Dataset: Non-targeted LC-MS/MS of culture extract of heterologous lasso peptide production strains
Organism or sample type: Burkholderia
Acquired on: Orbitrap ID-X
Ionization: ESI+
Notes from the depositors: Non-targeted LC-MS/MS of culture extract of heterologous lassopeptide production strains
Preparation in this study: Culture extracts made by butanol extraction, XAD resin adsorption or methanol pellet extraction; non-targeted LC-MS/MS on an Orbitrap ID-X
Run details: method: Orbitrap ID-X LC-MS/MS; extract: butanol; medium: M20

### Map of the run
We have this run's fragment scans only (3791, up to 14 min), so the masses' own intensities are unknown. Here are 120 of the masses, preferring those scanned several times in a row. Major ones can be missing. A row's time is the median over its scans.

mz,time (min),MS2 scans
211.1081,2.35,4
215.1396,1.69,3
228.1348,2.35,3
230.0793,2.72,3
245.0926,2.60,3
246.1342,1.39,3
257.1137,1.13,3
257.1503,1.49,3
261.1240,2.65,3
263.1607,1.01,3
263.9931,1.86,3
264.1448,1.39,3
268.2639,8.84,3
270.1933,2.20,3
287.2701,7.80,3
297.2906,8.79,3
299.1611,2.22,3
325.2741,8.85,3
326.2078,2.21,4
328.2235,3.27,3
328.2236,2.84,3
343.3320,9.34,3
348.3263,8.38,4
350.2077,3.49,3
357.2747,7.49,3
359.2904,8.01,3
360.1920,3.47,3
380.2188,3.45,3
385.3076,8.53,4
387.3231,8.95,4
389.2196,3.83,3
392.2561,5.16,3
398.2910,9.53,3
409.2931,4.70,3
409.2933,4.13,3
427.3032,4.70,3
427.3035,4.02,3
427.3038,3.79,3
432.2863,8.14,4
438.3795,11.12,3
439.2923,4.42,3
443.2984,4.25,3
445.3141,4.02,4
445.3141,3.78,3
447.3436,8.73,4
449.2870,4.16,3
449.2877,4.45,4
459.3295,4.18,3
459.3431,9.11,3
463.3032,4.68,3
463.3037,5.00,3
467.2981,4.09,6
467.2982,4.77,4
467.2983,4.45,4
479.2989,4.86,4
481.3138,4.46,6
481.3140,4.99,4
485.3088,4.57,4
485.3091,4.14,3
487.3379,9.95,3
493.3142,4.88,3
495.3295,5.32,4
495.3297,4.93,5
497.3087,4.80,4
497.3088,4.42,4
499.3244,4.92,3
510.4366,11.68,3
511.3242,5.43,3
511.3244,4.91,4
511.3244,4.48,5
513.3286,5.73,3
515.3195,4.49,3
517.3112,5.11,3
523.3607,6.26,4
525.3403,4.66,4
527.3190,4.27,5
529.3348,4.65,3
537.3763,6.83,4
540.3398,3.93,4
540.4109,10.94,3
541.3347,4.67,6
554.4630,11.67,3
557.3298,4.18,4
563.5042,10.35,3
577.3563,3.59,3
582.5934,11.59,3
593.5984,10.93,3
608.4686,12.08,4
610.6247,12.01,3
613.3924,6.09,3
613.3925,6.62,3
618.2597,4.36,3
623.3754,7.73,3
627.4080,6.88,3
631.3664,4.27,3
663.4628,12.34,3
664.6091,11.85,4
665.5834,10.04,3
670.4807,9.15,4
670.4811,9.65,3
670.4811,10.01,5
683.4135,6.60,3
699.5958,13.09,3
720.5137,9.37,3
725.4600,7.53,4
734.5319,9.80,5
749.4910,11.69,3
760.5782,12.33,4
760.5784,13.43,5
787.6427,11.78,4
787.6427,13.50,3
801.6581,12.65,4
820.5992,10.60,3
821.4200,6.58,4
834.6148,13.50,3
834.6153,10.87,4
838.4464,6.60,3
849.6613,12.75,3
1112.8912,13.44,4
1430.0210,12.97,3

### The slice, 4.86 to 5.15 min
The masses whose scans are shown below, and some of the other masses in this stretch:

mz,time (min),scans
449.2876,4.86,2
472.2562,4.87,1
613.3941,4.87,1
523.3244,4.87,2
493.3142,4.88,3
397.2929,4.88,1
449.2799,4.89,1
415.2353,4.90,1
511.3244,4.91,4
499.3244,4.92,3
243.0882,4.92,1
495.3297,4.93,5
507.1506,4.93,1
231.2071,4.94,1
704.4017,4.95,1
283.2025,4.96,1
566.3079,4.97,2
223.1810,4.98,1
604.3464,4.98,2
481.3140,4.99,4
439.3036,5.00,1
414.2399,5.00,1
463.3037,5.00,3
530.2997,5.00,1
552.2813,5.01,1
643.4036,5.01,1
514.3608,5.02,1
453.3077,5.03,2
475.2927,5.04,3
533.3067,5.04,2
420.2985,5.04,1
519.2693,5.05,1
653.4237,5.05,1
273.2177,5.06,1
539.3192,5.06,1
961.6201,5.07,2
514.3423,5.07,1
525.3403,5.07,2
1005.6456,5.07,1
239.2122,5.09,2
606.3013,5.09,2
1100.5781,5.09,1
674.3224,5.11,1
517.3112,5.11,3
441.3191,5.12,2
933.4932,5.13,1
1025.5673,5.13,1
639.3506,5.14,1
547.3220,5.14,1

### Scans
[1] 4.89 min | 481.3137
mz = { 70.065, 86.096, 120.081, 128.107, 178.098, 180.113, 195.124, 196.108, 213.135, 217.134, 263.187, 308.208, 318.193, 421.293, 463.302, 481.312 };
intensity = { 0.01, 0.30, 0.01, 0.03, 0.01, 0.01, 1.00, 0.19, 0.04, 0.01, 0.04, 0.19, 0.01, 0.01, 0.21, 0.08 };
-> Ion formula probably C23H41N6O5+. Another ion of the same compound would help confirm this. Confidence 0.74.
Peak formulas, by exact mass:
  86.096 = C5H12N+
  195.124 = C9H15N4O+
  196.108 = C9H14N3O2+
  263.187 = C14H23N4O+
  308.208 = C15H26N5O2+ (loss of C8H15NO3)
  463.302 = C23H39N6O4+ (loss of H2O)
  481.312 = C23H41N6O5+ (precursor)

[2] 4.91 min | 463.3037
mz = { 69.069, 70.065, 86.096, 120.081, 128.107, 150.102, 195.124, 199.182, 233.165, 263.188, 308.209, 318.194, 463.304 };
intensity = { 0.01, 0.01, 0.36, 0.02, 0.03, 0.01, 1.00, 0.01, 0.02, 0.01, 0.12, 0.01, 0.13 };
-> Ion formula probably C23H39N6O4+. Confidence 0.61.
Peak formulas, by exact mass:
  86.096 = C5H12N+
  195.124 = C9H15N4O+
  308.209 = C15H26N5O2+ (loss of C8H13NO2)
  463.304 = C23H39N6O4+ (precursor)

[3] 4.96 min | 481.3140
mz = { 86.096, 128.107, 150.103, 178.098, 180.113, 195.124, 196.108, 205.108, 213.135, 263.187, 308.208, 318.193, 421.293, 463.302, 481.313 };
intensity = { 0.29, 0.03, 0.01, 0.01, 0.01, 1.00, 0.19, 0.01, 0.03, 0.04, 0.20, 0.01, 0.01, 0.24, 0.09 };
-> C23H41N6O5+; most likely C23H40N6O5 as [M+H]+. No structure assigned. Another ion of the same compound would help confirm this. Confidence 0.80.
Peak formulas, by exact mass:
  86.096 = C5H12N+
  195.124 = C9H15N4O+
  196.108 = C9H14N3O2+
  263.187 = C14H23N4O+
  308.208 = C15H26N5O2+ (loss of C8H15NO3)
  463.302 = C23H39N6O4+ (loss of H2O)
  481.313 = C23H41N6O5+ (precursor)

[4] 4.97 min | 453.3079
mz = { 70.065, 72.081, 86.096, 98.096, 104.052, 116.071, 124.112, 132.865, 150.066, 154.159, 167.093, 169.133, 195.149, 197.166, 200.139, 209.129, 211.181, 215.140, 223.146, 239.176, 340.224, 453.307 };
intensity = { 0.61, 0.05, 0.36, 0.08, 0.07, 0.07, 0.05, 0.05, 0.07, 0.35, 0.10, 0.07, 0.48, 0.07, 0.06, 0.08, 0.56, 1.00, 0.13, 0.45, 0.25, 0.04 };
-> C23H41N4O5+; most likely C23H40N4O5 as [M+H]+. No structure assigned. Confidence 0.92.
Peak formulas, by exact mass:
  70.065 = C4H8N+
  72.081 = C4H10N+
  86.096 = C5H12N+
  98.096 = C6H12N+
  116.071 = C5H10NO2+
  124.112 = C8H14N+
  150.066 = C7H8N3O+
  154.159 = C10H20N+
  167.093 = C7H11N4O+
  169.133 = C9H17N2O+
  195.149 = C11H19N2O+
  200.139 = C9H18N3O2+
  209.129 = C11H17N2O2+
  211.181 = C12H23N2O+
  215.140 = C10H19N2O3+
  239.176 = C13H23N2O2+
  340.224 = C17H30N3O4+ (loss of C6H11NO)
  453.307 = C23H41N4O5+ (precursor)

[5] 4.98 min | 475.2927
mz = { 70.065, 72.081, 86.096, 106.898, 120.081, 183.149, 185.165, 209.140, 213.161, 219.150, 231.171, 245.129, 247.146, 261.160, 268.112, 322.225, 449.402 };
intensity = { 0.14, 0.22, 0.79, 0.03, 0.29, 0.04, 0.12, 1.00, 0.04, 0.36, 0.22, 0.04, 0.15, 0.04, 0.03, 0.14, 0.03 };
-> Ion formula probably C25H39N4O5+. Confidence 0.64.
Peak formulas, by exact mass:
  70.065 = C4H8N+
  72.081 = C4H10N+
  86.096 = C5H12N+
  120.081 = C8H10N+
  183.149 = C10H19N2O+
  185.165 = C10H21N2O+
  209.140 = C10H17N4O+
  231.171 = C11H23N2O3+
  261.160 = C15H21N2O2+
  322.225 = C18H30N2O3+•

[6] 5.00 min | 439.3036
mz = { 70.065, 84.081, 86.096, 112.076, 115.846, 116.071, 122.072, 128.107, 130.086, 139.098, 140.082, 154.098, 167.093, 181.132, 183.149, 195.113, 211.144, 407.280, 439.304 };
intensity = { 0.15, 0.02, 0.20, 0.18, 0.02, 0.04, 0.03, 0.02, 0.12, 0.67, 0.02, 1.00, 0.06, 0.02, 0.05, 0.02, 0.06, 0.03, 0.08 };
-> The ion is C21H39N6O4+. Another ion of the same compound would help confirm this. Confidence 0.96.
Peak formulas, by exact mass:
  70.065 = C4H8N+
  86.096 = C5H12N+
  112.076 = C6H10NO+
  116.071 = C5H10NO2+
  130.086 = C6H12NO2+
  139.098 = C6H11N4+
  154.098 = C7H12N3O+
  167.093 = C7H11N4O+
  183.149 = C10H19N2O+
  211.144 = C11H19N2O2+
  439.304 = C21H39N6O4+ (precursor)

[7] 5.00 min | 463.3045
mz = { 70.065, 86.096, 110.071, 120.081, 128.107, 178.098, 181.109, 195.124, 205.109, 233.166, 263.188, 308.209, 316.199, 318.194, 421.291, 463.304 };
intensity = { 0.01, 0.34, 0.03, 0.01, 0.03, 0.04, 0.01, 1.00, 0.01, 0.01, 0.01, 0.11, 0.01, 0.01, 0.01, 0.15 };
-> Elutes with scan 3, and the two masses fit one molecule, C23H40N6O5, as [M+H]+ there and [M+H-H2O]+ here. That would make the ion C23H39N6O4+.
Peak formulas, by exact mass:
  86.096 = C5H12N+
  195.124 = C9H15N4O+
  463.304 = C23H39N6O4+ (precursor)

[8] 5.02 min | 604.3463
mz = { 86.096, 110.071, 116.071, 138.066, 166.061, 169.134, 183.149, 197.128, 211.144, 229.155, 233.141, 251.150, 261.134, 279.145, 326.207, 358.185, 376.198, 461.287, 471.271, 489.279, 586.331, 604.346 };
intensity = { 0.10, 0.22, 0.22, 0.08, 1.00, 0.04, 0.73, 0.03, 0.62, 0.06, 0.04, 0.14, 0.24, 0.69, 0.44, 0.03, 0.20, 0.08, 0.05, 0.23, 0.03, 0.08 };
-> C29H46N7O7+; most likely C29H45N7O7 as [M+H]+. No structure assigned. Confidence 0.99. Class: Polypeptides.
Peak formulas, by exact mass:
  86.096 = C5H12N+
  110.071 = C5H8N3+
  116.071 = C5H10NO2+
  138.066 = C6H8N3O+
  166.061 = C7H8N3O2+
  169.134 = C9H17N2O+
  183.149 = C10H19N2O+
  211.144 = C11H19N2O2+
  229.155 = C11H21N2O3+
  251.150 = C12H19N4O2+
  279.145 = C13H19N4O3+
  326.207 = C16H28N3O4+
  376.198 = C18H26N5O4+
  461.287 = C23H37N6O4+ (loss of C6H9NO3)
  471.271 = C24H35N6O4+ (loss of C5H11NO3)
  604.346 = C29H46N7O7+ (precursor)

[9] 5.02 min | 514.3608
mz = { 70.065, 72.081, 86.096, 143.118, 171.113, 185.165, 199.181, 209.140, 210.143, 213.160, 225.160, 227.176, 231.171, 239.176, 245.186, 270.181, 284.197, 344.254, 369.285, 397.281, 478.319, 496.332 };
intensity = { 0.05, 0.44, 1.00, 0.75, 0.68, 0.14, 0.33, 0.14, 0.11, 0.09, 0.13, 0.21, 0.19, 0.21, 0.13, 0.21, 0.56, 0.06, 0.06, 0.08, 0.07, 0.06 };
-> C25H48N5O6+; most likely C25H47N5O6 as [M+H]+. No structure assigned. Confidence 0.93.
Peak formulas, by exact mass:
  70.065 = C4H8N+
  72.081 = C4H10N+
  86.096 = C5H12N+
  143.118 = C7H15N2O+
  171.113 = C8H15N2O2+
  185.165 = C10H21N2O+
  199.181 = C11H23N2O+
  209.140 = C10H17N4O+
  213.160 = C11H21N2O2+
  225.160 = C12H21N2O2+
  227.176 = C12H23N2O2+
  231.171 = C11H23N2O3+
  239.176 = C13H23N2O2+
  245.186 = C12H25N2O3+
  270.181 = C13H24N3O3+
  284.197 = C14H26N3O3+
  344.254 = C17H34N3O4+ (loss of C8H14N2O2)
  369.285 = C19H37N4O3+ (loss of C6H11NO3)
  397.281 = C20H37N4O4+ (loss of C5H11NO2)

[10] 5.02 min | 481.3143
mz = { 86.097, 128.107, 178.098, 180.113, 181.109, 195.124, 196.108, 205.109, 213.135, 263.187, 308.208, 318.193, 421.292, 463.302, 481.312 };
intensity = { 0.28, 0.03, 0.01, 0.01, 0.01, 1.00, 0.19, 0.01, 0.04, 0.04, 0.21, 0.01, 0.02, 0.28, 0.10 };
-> C23H41N6O5+; most likely C23H40N6O5 as [M+H]+. No structure assigned. Another ion of the same compound would help confirm this. Confidence 0.73.
Peak formulas, by exact mass:
  86.097 = C5H12N+
  195.124 = C9H15N4O+
  196.108 = C9H14N3O2+
  263.187 = C14H23N4O+
  308.208 = C15H26N5O2+ (loss of C8H15NO3)
  463.302 = C23H39N6O4+ (loss of H2O)
  481.312 = C23H41N6O5+ (precursor)

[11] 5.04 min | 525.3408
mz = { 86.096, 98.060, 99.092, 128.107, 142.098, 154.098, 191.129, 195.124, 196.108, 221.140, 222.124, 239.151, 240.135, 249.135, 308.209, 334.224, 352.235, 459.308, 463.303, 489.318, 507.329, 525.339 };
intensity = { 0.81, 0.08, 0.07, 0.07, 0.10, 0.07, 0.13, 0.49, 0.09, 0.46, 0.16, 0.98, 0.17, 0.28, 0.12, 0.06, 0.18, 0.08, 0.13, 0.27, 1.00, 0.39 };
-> Ion formula probably C25H45N6O6+. Confidence 0.65.
Peak formulas, by exact mass:
  86.096 = C5H12N+
  98.060 = C5H8NO+
  99.092 = C5H11N2+
  128.107 = C7H14NO+
  142.098 = C6H12N3O+
  154.098 = C7H12N3O+
  191.129 = C10H15N4+
  195.124 = C9H15N4O+
  196.108 = C9H14N3O2+
  222.124 = C11H16N3O2+
  239.151 = C11H19N4O2+
  240.135 = C11H18N3O3+
  249.135 = C12H17N4O2+
  308.209 = C15H26N5O2+
  334.224 = C17H28N5O2+ (loss of C8H17NO4)
  352.235 = C17H30N5O3+ (loss of C8H15NO3)
  459.308 = C24H39N6O3+
  463.303 = C23H39N6O4+ (loss of C2H6O2)
  489.318 = C25H41N6O4+ (loss of 2 H2O)
  507.329 = C25H43N6O5+ (loss of H2O)
  525.339 = C25H45N6O6+ (precursor)

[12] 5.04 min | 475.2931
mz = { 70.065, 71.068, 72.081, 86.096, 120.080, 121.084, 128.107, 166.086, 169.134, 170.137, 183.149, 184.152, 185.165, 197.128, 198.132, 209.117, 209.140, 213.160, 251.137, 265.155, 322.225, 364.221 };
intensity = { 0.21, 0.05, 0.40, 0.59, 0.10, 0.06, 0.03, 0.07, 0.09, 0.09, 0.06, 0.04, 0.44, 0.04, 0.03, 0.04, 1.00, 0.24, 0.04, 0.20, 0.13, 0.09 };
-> Ion formula probably C25H39N4O5+. Confidence 0.64.
Peak formulas, by exact mass:
  70.065 = C4H8N+
  72.081 = C4H10N+
  86.096 = C5H12N+
  120.080 = C8H10N+
  166.086 = C9H12NO2+
  169.134 = C9H17N2O+
  183.149 = C10H19N2O+
  185.165 = C10H21N2O+
  197.128 = C10H17N2O2+
  209.140 = C10H17N4O+
  213.160 = C11H21N2O2+
  265.155 = C14H21N2O3+
  322.225 = C18H30N2O3+•

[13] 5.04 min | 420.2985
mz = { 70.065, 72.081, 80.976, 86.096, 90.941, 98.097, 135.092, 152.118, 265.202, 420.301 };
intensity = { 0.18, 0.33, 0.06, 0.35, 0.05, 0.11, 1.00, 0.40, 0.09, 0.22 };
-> Candidate ion formulas, none certain: C22H38N5O3+, score 0.31. Small ions: 152.118 C8H14N3+, 135.092 C8H11N2+, 98.097 C6H12N+, 86.096 C5H12N+, 72.081 C4H10N+, 70.065 C4H8N+.

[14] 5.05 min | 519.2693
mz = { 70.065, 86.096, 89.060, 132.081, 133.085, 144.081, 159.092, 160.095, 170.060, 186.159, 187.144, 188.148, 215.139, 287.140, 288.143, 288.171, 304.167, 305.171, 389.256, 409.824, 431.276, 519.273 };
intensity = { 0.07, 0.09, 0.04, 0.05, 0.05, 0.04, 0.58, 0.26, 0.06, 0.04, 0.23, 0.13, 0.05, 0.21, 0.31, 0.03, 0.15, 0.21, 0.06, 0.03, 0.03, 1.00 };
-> Appears at about the same time as scan 3, and together they fit one molecule, C23H40N6O5, as [M+H]+ there and [M+K]+ here. Going by this scan only: Small ions: 159.092 C10H11N2+, 144.081 C10H10N+, 132.081 C9H10N+, 89.060 C4H9O2+, 86.096 C5H12N+, 70.065 C4H8N+.

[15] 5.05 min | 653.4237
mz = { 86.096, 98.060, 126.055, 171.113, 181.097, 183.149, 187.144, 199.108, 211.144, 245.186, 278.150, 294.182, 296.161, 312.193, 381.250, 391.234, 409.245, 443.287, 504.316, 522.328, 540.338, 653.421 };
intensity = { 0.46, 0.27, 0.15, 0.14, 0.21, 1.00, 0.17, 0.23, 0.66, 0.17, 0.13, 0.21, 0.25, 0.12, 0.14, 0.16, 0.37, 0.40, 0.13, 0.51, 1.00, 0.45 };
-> Tentatively CCC(C)C(N)C(=O)N1CCCC1C(=O)NC(C(=O)N1CCCC1C(=O)NC(C(=O)NC(CC(C)C)C(=O)O)C(C)CC)C(C)O or a related isomer (C32H56N6O8, [M+H]+). Confidence 0.51. Class: Polypeptides.
Peak formulas, by exact mass:
  86.096 = C5H12N+
  98.060 = C5H8NO+
  126.055 = C6H8NO2+
  171.113 = C8H15N2O2+
  181.097 = C9H13N2O2+
  183.149 = C10H19N2O+
  187.144 = C9H19N2O2+
  199.108 = C9H15N2O3+
  211.144 = C11H19N2O2+
  245.186 = C12H25N2O3+
  278.150 = C14H20N3O3+
  294.182 = C15H24N3O3+
  296.161 = C14H22N3O4+
  312.193 = C15H26N3O4+
  409.245 = C20H33N4O5+
  443.287 = C21H39N4O6+
  504.316 = C26H42N5O5+ (loss of C6H15NO3)
  522.328 = C26H44N5O6+ (loss of C6H13NO2)
  540.338 = C26H46N5O7+ (loss of C6H11NO)
  653.421 = C32H57N6O8+ (precursor)

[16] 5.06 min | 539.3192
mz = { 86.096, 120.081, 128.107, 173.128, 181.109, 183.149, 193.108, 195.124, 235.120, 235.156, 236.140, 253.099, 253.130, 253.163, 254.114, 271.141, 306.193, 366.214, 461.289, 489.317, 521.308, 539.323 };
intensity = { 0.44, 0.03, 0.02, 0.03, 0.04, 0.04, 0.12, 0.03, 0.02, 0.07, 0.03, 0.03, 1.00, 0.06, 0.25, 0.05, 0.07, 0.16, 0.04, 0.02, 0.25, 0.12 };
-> Mass differences fit H2O to 521.308. Small ions: 86.096 C5H12N+.

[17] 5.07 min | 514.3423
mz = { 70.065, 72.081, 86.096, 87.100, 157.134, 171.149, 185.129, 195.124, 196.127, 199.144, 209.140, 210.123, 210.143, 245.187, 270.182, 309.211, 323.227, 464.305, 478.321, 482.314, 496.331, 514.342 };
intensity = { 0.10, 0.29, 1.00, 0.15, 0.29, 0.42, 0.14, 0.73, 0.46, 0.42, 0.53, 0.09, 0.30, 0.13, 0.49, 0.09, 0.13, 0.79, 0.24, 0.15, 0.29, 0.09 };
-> Mass differences fit H2O to 496.331, CH4O to 482.314, 2 H2O to 478.321. Small ions: 171.149 C9H19N2O+, 157.134 C8H17N2O+, 86.096 C5H12N+, 72.081 C4H10N+, 70.065 C4H8N+.

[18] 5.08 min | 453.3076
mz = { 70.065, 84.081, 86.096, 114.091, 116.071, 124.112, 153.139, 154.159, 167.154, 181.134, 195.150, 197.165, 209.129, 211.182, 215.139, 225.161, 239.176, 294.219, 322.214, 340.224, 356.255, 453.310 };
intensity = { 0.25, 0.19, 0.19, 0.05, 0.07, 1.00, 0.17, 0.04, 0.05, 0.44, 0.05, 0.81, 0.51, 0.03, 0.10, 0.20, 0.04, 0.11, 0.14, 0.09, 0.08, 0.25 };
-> C23H41N4O5+; most likely C23H40N4O5 as [M+H]+. No structure assigned. Confidence 0.86. Class: Carboxylic acids and derivatives.
Peak formulas, by exact mass:
  70.065 = C4H8N+
  84.081 = C5H10N+
  86.096 = C5H12N+
  114.091 = C6H12NO+
  116.071 = C5H10NO2+
  124.112 = C8H14N+
  153.139 = C9H17N2+
  167.154 = C10H19N2+
  181.134 = C10H17N2O+
  195.150 = C11H19N2O+
  197.165 = C11H21N2O+
  209.129 = C11H17N2O2+
  215.139 = C10H19N2O3+
  225.161 = C12H21N2O2+
  294.219 = C18H30O3+•
  356.255 = C18H34N3O4+ (loss of C5H7NO)
  453.310 = C23H41N4O5+ (precursor)

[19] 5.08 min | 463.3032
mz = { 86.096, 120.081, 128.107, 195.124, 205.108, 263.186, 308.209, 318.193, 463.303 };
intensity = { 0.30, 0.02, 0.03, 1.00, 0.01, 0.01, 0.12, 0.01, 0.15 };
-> Comes out with scan 3, and the two masses fit one molecule, C23H40N6O5, as [M+H]+ there and [M+H-H2O]+ here. Without that clue: Tentatively Leupeptin Pr-LL, CCC(=O)NC(CC(C)C)C(=O)NC(CC(C)C)C(=O)NC(C=O)CCCNC(=N)N or a related isomer (C21H40N6O4, [M+Na]+). Confidence 0.66. Class: Carboxylic acids and derivatives. Another ion of the same compound would help confirm this.
Peak formulas, by exact mass:
  86.096 = C5H12N+
  195.124 = C9H15N4O+
  463.303 = C21H40N6NaO4+ (precursor)

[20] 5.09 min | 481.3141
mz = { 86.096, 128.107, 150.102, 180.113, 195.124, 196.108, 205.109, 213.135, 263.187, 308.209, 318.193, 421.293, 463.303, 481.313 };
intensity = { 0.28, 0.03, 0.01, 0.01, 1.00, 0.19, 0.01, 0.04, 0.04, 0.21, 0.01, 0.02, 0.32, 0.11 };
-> Ion formula probably C23H41N6O5+. Another ion of the same compound would help confirm this. Confidence 0.71.
Peak formulas, by exact mass:
  86.096 = C5H12N+
  195.124 = C9H15N4O+
  196.108 = C9H14N3O2+
  263.187 = C14H23N4O+
  308.209 = C15H26N5O2+ (loss of C8H15NO3)
  463.303 = C23H39N6O4+ (loss of H2O)
  481.313 = C23H41N6O5+ (precursor)

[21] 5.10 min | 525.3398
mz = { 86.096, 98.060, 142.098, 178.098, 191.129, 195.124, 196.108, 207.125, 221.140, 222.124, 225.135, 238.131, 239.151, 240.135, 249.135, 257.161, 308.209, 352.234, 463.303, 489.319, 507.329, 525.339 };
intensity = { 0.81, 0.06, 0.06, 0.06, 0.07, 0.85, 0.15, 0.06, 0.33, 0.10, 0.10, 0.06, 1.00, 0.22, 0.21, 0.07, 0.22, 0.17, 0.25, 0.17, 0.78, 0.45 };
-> Ion formula probably C25H45N6O6+. Confidence 0.65.
Peak formulas, by exact mass:
  86.096 = C5H12N+
  98.060 = C5H8NO+
  142.098 = C6H12N3O+
  178.098 = C9H12N3O+
  191.129 = C10H15N4+
  195.124 = C9H15N4O+
  196.108 = C9H14N3O2+
  207.125 = C10H15N4O+
  222.124 = C11H16N3O2+
  225.135 = C10H17N4O2+
  239.151 = C11H19N4O2+
  240.135 = C11H18N3O3+
  249.135 = C12H17N4O2+
  257.161 = C11H21N4O3+
  308.209 = C15H26N5O2+
  352.234 = C17H30N5O3+ (loss of C8H15NO3)
  463.303 = C23H39N6O4+ (loss of C2H6O2)
  489.319 = C25H41N6O4+ (loss of 2 H2O)
  507.329 = C25H43N6O5+ (loss of H2O)
  525.339 = C25H45N6O6+ (precursor)

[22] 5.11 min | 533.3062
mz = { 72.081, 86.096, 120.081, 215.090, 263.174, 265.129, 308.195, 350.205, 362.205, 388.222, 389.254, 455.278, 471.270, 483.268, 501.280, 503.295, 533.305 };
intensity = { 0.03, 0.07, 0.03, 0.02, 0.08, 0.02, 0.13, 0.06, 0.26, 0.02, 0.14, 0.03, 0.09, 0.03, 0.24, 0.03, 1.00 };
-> Mass differences fit CH2O to 503.295, CH4O to 501.280. Small ions: 120.081 C8H10N+, 86.096 C5H12N+, 72.081 C4H10N+.

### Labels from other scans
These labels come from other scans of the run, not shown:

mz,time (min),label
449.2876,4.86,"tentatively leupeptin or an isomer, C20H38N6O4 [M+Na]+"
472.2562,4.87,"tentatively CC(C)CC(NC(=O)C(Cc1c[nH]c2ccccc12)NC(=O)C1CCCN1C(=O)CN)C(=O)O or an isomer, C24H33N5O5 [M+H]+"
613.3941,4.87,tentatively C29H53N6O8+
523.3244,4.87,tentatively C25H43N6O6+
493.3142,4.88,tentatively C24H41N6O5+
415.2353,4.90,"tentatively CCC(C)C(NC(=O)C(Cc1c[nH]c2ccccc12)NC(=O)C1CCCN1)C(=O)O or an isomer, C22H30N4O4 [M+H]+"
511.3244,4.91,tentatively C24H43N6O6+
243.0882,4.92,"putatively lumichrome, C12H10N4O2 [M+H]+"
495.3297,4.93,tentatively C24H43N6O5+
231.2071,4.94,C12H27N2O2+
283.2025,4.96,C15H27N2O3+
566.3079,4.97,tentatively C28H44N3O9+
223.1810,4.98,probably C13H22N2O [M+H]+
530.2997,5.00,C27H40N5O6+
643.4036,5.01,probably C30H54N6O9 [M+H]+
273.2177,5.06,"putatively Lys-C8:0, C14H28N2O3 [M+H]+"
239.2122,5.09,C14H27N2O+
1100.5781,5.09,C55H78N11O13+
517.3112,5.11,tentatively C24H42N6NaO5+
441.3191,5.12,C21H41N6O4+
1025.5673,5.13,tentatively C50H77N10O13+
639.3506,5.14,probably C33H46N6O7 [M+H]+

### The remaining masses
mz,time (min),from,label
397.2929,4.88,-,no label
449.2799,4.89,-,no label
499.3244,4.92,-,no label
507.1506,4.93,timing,probably [2M+Na]+ of the molecule that gives 243.0882 (putatively lumichrome)
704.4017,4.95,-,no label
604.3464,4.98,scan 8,probably C29H45N7O7 [M+H]+
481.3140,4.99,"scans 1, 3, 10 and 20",probably C23H40N6O5 [M+H]+
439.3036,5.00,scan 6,probably C21H39N6O4+
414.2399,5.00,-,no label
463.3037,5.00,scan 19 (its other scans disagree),"tentatively Leupeptin Pr-LL or an isomer, C21H40N6O4 [M+Na]+, usually a lab contaminant"
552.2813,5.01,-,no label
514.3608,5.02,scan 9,probably C25H47N5O6 [M+H]+
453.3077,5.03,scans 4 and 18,probably C23H40N4O5 [M+H]+
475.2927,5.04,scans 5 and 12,tentatively C25H39N4O5+
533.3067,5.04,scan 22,no label
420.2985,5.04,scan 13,no label
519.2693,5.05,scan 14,no label
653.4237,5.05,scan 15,"tentatively CCC(C)C(N)C(=O)N1CCCC1C(=O)NC(C(=O)N1CCCC1C(=O)NC(C(=O)NC(CC(C)C)C(=O)O)C(C)CC)C(C)O or an isomer, C32H56N6O8 [M+H]+"
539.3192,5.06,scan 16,no label
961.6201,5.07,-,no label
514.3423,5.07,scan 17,no label
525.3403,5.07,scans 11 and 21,tentatively C25H45N6O6+
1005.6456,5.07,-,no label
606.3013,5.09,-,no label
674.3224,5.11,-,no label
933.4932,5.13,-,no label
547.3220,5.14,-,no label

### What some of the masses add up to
- At 4.92 min, 2 masses probably come from one molecule, putatively lumichrome (C12H10N4O2): 243.0882 [M+H]+ and 507.1506 [2M+Na]+.